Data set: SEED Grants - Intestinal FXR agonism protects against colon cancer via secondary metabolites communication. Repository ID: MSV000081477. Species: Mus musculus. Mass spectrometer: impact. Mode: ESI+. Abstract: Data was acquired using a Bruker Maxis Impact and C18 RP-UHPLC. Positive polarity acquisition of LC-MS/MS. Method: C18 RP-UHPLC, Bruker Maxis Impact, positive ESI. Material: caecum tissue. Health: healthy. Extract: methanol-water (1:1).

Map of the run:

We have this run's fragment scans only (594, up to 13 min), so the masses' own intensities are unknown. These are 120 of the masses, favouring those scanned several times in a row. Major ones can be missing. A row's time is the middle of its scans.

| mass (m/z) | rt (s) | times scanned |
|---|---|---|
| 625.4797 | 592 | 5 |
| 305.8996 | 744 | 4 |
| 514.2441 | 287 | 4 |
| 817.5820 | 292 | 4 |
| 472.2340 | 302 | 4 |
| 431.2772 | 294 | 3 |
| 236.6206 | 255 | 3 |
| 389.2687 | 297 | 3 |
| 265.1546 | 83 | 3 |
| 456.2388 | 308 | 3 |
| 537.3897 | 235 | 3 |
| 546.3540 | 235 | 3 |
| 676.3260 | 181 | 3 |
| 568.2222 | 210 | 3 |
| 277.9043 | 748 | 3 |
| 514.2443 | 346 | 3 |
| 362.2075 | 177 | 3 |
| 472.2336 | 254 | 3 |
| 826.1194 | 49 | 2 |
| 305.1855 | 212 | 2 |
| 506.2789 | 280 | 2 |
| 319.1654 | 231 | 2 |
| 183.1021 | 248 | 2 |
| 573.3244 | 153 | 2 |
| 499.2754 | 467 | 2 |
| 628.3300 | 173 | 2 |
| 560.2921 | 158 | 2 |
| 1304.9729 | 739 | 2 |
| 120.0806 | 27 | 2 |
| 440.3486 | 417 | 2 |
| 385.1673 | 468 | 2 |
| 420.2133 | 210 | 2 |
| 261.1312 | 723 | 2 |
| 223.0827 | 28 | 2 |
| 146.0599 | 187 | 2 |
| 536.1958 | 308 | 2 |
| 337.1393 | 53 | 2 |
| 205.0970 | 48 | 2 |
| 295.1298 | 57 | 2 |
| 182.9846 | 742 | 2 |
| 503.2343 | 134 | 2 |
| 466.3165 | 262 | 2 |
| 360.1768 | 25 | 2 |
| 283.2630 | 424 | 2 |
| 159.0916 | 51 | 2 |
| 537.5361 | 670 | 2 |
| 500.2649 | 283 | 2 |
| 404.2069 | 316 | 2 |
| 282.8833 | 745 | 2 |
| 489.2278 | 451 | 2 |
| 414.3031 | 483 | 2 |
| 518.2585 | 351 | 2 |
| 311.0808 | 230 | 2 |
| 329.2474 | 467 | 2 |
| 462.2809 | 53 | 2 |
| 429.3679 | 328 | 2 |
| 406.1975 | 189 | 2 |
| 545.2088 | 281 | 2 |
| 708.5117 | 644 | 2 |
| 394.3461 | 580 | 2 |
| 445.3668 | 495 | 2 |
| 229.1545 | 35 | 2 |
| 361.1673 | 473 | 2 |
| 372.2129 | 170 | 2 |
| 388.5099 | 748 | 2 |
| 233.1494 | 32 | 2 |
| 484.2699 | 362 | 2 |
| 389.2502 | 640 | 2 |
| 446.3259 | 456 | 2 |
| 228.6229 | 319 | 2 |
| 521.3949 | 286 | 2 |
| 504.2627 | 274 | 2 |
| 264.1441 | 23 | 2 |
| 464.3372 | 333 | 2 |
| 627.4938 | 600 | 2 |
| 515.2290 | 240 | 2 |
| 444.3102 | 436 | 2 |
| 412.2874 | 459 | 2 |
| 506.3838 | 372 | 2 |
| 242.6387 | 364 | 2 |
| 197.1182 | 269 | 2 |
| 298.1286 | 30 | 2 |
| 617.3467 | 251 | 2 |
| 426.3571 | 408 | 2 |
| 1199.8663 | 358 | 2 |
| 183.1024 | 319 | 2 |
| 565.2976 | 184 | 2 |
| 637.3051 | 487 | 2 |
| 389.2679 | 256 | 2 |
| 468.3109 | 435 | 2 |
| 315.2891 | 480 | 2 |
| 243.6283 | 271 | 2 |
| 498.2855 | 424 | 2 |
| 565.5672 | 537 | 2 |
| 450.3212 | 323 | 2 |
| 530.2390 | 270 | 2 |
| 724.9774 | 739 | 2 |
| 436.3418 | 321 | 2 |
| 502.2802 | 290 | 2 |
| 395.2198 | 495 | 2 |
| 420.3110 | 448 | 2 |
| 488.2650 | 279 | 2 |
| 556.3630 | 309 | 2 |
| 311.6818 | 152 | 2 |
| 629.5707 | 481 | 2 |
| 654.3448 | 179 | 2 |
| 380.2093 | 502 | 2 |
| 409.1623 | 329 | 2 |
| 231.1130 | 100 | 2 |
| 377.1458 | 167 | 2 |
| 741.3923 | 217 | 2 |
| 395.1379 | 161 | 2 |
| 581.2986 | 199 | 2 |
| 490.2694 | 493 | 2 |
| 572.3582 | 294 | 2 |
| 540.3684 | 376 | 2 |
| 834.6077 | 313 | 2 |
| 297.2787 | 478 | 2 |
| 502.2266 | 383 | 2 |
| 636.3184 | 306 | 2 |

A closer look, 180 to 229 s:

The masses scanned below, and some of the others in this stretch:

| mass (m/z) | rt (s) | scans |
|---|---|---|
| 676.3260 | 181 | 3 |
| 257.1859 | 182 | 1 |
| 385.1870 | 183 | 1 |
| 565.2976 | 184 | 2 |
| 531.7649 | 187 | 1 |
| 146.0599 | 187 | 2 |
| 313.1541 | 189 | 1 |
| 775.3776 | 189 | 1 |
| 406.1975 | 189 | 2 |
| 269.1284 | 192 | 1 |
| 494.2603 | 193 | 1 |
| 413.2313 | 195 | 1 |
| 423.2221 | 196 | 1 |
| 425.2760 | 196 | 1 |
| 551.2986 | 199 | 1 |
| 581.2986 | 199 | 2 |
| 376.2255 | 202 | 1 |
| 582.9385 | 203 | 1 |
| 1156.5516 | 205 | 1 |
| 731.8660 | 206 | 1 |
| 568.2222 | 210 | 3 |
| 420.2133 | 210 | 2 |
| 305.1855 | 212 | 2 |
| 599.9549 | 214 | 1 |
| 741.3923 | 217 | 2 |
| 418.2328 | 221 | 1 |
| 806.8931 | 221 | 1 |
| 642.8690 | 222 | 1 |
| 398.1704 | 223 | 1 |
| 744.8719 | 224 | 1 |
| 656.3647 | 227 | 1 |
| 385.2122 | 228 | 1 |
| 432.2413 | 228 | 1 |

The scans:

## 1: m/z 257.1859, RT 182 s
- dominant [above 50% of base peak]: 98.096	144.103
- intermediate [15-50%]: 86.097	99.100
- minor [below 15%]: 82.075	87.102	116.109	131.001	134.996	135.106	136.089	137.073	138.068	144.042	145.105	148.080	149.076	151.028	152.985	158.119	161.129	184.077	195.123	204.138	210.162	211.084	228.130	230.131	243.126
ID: C13H25N2O3+; most likely C13H24N2O3 as [M+H]+. No structure assigned. Confidence 0.93.
Peak formulas, by exact mass: m/z 86.097 C5H12N+; m/z 98.096 C6H12N+; m/z 161.129 C7H17N2O2+; m/z 204.138 C13H18NO+

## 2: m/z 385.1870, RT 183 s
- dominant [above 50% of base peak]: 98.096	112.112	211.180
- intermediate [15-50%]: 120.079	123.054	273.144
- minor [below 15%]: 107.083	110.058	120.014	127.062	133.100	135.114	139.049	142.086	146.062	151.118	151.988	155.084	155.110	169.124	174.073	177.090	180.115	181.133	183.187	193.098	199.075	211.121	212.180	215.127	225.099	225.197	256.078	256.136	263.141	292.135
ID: Fragments with one fitting formula: 142.086 C7H12NO2+, 112.112 C7H14N+, 98.096 C6H12N+.

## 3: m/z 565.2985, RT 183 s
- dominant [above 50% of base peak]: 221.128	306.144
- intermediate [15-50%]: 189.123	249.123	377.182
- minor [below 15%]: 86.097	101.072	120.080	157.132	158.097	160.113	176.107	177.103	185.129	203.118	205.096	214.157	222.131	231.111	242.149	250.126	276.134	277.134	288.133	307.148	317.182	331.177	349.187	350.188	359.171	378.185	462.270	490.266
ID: C26H41N6O8+; most likely C26H40N6O8 as [M+H]+. No structure assigned. Confidence 0.99.
Peak formulas, by exact mass: m/z 120.080 C8H10N+; m/z 176.107 C11H14NO+; m/z 189.123 C8H17N2O3+; m/z 221.128 C12H17N2O2+; m/z 242.149 C11H20N3O3+; m/z 249.123 C13H17N2O3+; m/z 276.134 C14H18N3O3+; m/z 288.133 C15H18N3O3+; m/z 306.144 C15H20N3O4+; m/z 349.187 C17H25N4O4+; m/z 359.171 C18H23N4O4+; m/z 377.182 C18H25N4O5+

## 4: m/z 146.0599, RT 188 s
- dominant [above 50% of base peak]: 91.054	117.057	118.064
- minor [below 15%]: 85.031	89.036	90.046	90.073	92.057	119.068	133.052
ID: Ion formula C9H8NO+; adduct and structure open. Confidence 1.00.
Peak formulas, by exact mass: m/z 91.054 C7H7+; m/z 117.057 C8H7N+•; m/z 118.064 C8H8N+

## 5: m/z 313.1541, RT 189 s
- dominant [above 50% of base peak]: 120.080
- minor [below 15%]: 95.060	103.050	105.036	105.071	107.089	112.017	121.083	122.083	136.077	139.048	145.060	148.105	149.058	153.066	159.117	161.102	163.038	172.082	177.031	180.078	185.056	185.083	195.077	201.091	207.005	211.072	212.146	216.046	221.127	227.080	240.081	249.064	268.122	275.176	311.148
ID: C18H21N2O3+; most likely C18H20N2O3 as [M+H]+. No structure assigned. Confidence 0.99. Likely class: Carboxylic acids and derivatives.
Ranked candidates for C18H20N2O3 [M+H]+: 0.38 Phe-Phe, NC(Cc1ccccc1)C(=O)NC(Cc1ccccc1)C(=O)O; 0.62 something else
Peak formulas, by exact mass: m/z 95.060 C5H7N2+; m/z 103.050 C3H7N2O2+; m/z 120.080 C8H10N+; m/z 145.060 C5H9N2O3+; m/z 153.066 C7H9N2O2+; m/z 159.117 C12H15+; m/z 163.038 C9H7O3+; m/z 195.077 C9H11N2O3+; m/z 201.091 C13H13O2+; m/z 221.127 C12H17N2O2+; m/z 227.080 C13H11N2O2+

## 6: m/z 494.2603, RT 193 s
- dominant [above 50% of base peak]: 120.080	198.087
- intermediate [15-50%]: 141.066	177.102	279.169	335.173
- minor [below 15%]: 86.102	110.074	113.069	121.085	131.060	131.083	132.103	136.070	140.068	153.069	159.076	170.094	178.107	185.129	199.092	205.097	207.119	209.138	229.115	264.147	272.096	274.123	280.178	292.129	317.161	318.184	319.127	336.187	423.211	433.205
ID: C23H36N5O7+; most likely C23H35N5O7 as [M+H]+. No structure assigned. Confidence 0.92.
Peak formulas, by exact mass: m/z 120.080 C8H10N+; m/z 141.066 C6H9N2O2+; m/z 153.069 C12H9+; m/z 177.102 C10H13N2O+; m/z 198.087 C8H12N3O3+; m/z 205.097 C11H13N2O2+; m/z 209.138 C9H21O5+; m/z 279.169 C15H23N2O3+; m/z 292.129 C14H18N3O4+; m/z 335.173 C18H25NO5+•; m/z 336.187 C12H26N5O6+

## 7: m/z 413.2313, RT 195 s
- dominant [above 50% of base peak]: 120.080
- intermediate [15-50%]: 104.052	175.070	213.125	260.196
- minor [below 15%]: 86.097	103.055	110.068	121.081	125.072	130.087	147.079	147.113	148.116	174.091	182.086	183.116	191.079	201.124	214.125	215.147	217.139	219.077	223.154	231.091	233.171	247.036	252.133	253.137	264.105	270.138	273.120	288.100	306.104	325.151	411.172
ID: Fragments with one fitting formula: 147.113 C6H15N2O2+, 120.080 C8H10N+. Often a marker: 120.080 (phenylalanine immonium); isomers are possible.

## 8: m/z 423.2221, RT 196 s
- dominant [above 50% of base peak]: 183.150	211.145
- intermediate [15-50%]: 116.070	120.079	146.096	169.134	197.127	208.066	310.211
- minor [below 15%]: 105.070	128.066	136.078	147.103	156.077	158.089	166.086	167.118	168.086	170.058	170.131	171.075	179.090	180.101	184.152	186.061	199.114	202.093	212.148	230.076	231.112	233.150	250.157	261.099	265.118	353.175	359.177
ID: Fragments with one fitting formula: 167.118 C9H15N2O+, 116.070 C5H10NO2+, 105.070 C8H9+.

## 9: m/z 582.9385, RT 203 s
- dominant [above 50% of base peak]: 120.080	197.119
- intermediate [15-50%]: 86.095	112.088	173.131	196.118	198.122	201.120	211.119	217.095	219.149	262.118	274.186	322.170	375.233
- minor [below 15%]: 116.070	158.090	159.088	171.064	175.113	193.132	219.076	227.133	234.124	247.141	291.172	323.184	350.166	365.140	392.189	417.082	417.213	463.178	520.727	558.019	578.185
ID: Fragments with one fitting formula: 120.080 C8H10N+, 116.070 C5H10NO2+. Often a marker: 120.080 (phenylalanine immonium); isomers are possible.

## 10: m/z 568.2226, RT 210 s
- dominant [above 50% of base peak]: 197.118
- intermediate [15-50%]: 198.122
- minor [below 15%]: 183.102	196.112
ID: Ion C26H28F2N9O4+; neutral C26H27F2N9O4, RDBE 17; structure open.
Peak formulas, by exact mass: m/z 197.118 C8H18FO4+

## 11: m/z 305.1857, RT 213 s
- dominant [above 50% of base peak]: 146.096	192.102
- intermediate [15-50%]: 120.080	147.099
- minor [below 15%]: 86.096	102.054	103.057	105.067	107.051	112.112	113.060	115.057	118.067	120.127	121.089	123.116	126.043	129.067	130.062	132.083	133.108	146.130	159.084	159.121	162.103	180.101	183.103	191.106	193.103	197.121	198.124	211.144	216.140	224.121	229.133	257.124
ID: C17H25N2O3+; most likely C17H24N2O3 as [M+H]+. No structure assigned. Confidence 0.91. Likely class: Carboxylic acids and derivatives.
Ranked candidates for C17H24N2O3 [M+H]+: 0.18 CC(NC(Cc1ccccc1)C(=O)O)C(=O)NC1CCCC1 (in silico); 0.82 something else
Peak formulas, by exact mass: m/z 86.096 C5H12N+; m/z 120.080 C8H10N+; m/z 146.096 C10H12N+; m/z 180.101 C10H14NO2+; m/z 192.102 C11H14NO2+; m/z 229.133 C14H17N2O+

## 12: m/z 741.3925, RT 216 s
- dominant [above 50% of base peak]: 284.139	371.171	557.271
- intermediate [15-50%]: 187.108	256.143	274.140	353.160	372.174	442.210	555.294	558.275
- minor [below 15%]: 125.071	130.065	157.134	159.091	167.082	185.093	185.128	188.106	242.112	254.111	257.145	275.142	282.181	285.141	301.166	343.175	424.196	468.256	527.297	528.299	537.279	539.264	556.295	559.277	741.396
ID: C36H53N8O9+; most likely C36H52N8O9 as [M+H]+. No structure assigned. Confidence 0.96.
Ranked candidates for C36H52N8O9 [M+H]+: 0.12 CCC(C)C(NC(=O)C(C)N)C(=O)N1CCCC1C(=O)NC(Cc1c[nH]c2ccccc12)C(=O)NC(CO)C(=O)N1CCCC1C(=O)NC(C)C(=O)O (in silico); 0.88 something else
Peak formulas, by exact mass: m/z 125.071 C6H9N2O+; m/z 130.065 C9H8N+; m/z 157.134 C8H17N2O+; m/z 159.091 C10H11N2+; m/z 167.082 C8H11N2O2+; m/z 185.128 C9H17N2O2+; m/z 187.108 C8H15N2O3+; m/z 188.106 C12H14NO+; m/z 242.112 C10H16N3O4+; m/z 256.143 C13H16N6+•; m/z 282.181 C14H24N3O3+; m/z 284.139 C16H18N3O2+; m/z 301.166 C16H21N4O2+; m/z 468.256 C20H34N7O6+; m/z 557.271 C27H37N6O7+; m/z 741.396 C36H53N8O9+ (precursor)

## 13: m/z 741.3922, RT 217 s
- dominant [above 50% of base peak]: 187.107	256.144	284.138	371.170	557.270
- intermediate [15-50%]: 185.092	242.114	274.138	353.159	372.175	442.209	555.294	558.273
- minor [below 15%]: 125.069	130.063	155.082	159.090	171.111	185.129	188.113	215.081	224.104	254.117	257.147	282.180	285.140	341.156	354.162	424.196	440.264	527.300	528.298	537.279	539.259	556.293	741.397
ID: C36H53N8O9+; most likely C36H52N8O9 as [M+H]+. No structure assigned. Confidence 0.96.
Ranked candidates for C36H52N8O9 [M+H]+: 0.12 CCC(C)C(NC(=O)C(C)N)C(=O)N1CCCC1C(=O)NC(Cc1c[nH]c2ccccc12)C(=O)NC(CO)C(=O)N1CCCC1C(=O)NC(C)C(=O)O (in silico); 0.88 something else
Peak formulas, by exact mass: m/z 185.092 C8H13N2O3+; m/z 185.129 C9H17N2O2+; m/z 187.107 C8H15N2O3+; m/z 215.081 C12H11N2O2+; m/z 242.114 C11H12N7+; m/z 254.117 C16H16NO2+; m/z 256.144 C15H18N3O+; m/z 274.138 C11H20N3O5+; m/z 282.180 C12H22N6O2+•; m/z 284.138 C16H18N3O2+; m/z 442.209 C22H28N5O5+; m/z 537.279 C27H41N2O9+; m/z 539.259 C27H35N6O6+; m/z 557.270 C27H37N6O7+; m/z 741.397 C36H53N8O9+ (precursor)

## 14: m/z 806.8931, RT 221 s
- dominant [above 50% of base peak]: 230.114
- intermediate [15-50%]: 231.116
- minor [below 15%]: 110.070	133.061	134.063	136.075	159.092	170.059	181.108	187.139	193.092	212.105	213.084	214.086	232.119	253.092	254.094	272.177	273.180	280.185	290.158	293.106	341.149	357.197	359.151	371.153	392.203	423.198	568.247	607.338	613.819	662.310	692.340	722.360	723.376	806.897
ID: Fragments with one fitting formula: 159.092 C10H11N2+, 136.075 C8H10NO+.

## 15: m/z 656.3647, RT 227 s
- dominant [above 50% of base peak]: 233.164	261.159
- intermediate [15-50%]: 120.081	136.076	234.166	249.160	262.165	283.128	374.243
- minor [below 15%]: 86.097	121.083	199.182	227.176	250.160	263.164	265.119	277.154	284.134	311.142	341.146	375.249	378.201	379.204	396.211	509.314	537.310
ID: C34H50N5O8+; most likely C34H49N5O8 as [M+H]+. No structure assigned. Confidence 0.99.
Ranked candidates for C34H49N5O8 [M+H]+: 0.11 CC(C)CC(NC(=O)C(N)Cc1ccccc1)C(=O)NC(CC(C)C)C(=O)NC(Cc1ccc(O)cc1)C(=O)NC(C(=O)O)C(C)O (in silico); 0.89 something else
Peak formulas, by exact mass: m/z 86.097 C5H12N+; m/z 120.081 C8H10N+; m/z 136.076 C8H10NO+; m/z 233.164 C14H21N2O+; m/z 249.160 C14H21N2O2+; m/z 261.159 C15H21N2O2+; m/z 265.119 C13H17N2O4+; m/z 277.154 C15H21N2O3+; m/z 283.128 C13H19N2O5+; m/z 341.146 C14H21N4O6+; m/z 374.243 C21H32N3O3+; m/z 378.201 C19H28N3O5+

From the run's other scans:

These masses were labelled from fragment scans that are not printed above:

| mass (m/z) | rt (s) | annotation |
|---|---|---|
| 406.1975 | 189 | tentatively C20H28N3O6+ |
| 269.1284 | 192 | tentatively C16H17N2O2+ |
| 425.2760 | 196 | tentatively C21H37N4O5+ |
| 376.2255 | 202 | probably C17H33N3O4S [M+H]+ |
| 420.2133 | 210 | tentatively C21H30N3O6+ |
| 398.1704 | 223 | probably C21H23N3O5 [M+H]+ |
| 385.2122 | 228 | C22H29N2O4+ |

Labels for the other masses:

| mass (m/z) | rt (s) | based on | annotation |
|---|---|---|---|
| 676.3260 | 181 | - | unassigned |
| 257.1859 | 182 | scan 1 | probably C13H24N2O3 [M+H]+ |
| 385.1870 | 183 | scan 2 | unassigned |
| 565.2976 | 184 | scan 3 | probably C26H40N6O8 [M+H]+ |
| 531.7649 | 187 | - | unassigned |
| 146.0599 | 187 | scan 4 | C9H8NO+ |
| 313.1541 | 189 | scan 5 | probably C18H20N2O3 [M+H]+ |
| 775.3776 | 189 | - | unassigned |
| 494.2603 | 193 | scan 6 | probably C23H35N5O7 [M+H]+ |
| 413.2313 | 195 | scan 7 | unassigned |
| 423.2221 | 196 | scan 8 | unassigned |
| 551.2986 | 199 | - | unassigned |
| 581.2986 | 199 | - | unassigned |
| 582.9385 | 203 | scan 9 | unassigned |
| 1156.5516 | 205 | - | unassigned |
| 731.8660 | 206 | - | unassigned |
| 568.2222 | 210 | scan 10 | C26H28F2N9O4+ |
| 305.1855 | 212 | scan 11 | probably C17H24N2O3 [M+H]+ |
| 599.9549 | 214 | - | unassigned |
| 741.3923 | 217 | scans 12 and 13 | probably C36H52N8O9 [M+H]+ |
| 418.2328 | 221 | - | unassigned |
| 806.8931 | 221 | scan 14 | unassigned |
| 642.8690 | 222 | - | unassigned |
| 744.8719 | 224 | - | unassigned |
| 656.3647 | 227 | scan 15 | probably C34H49N5O8 [M+H]+ |
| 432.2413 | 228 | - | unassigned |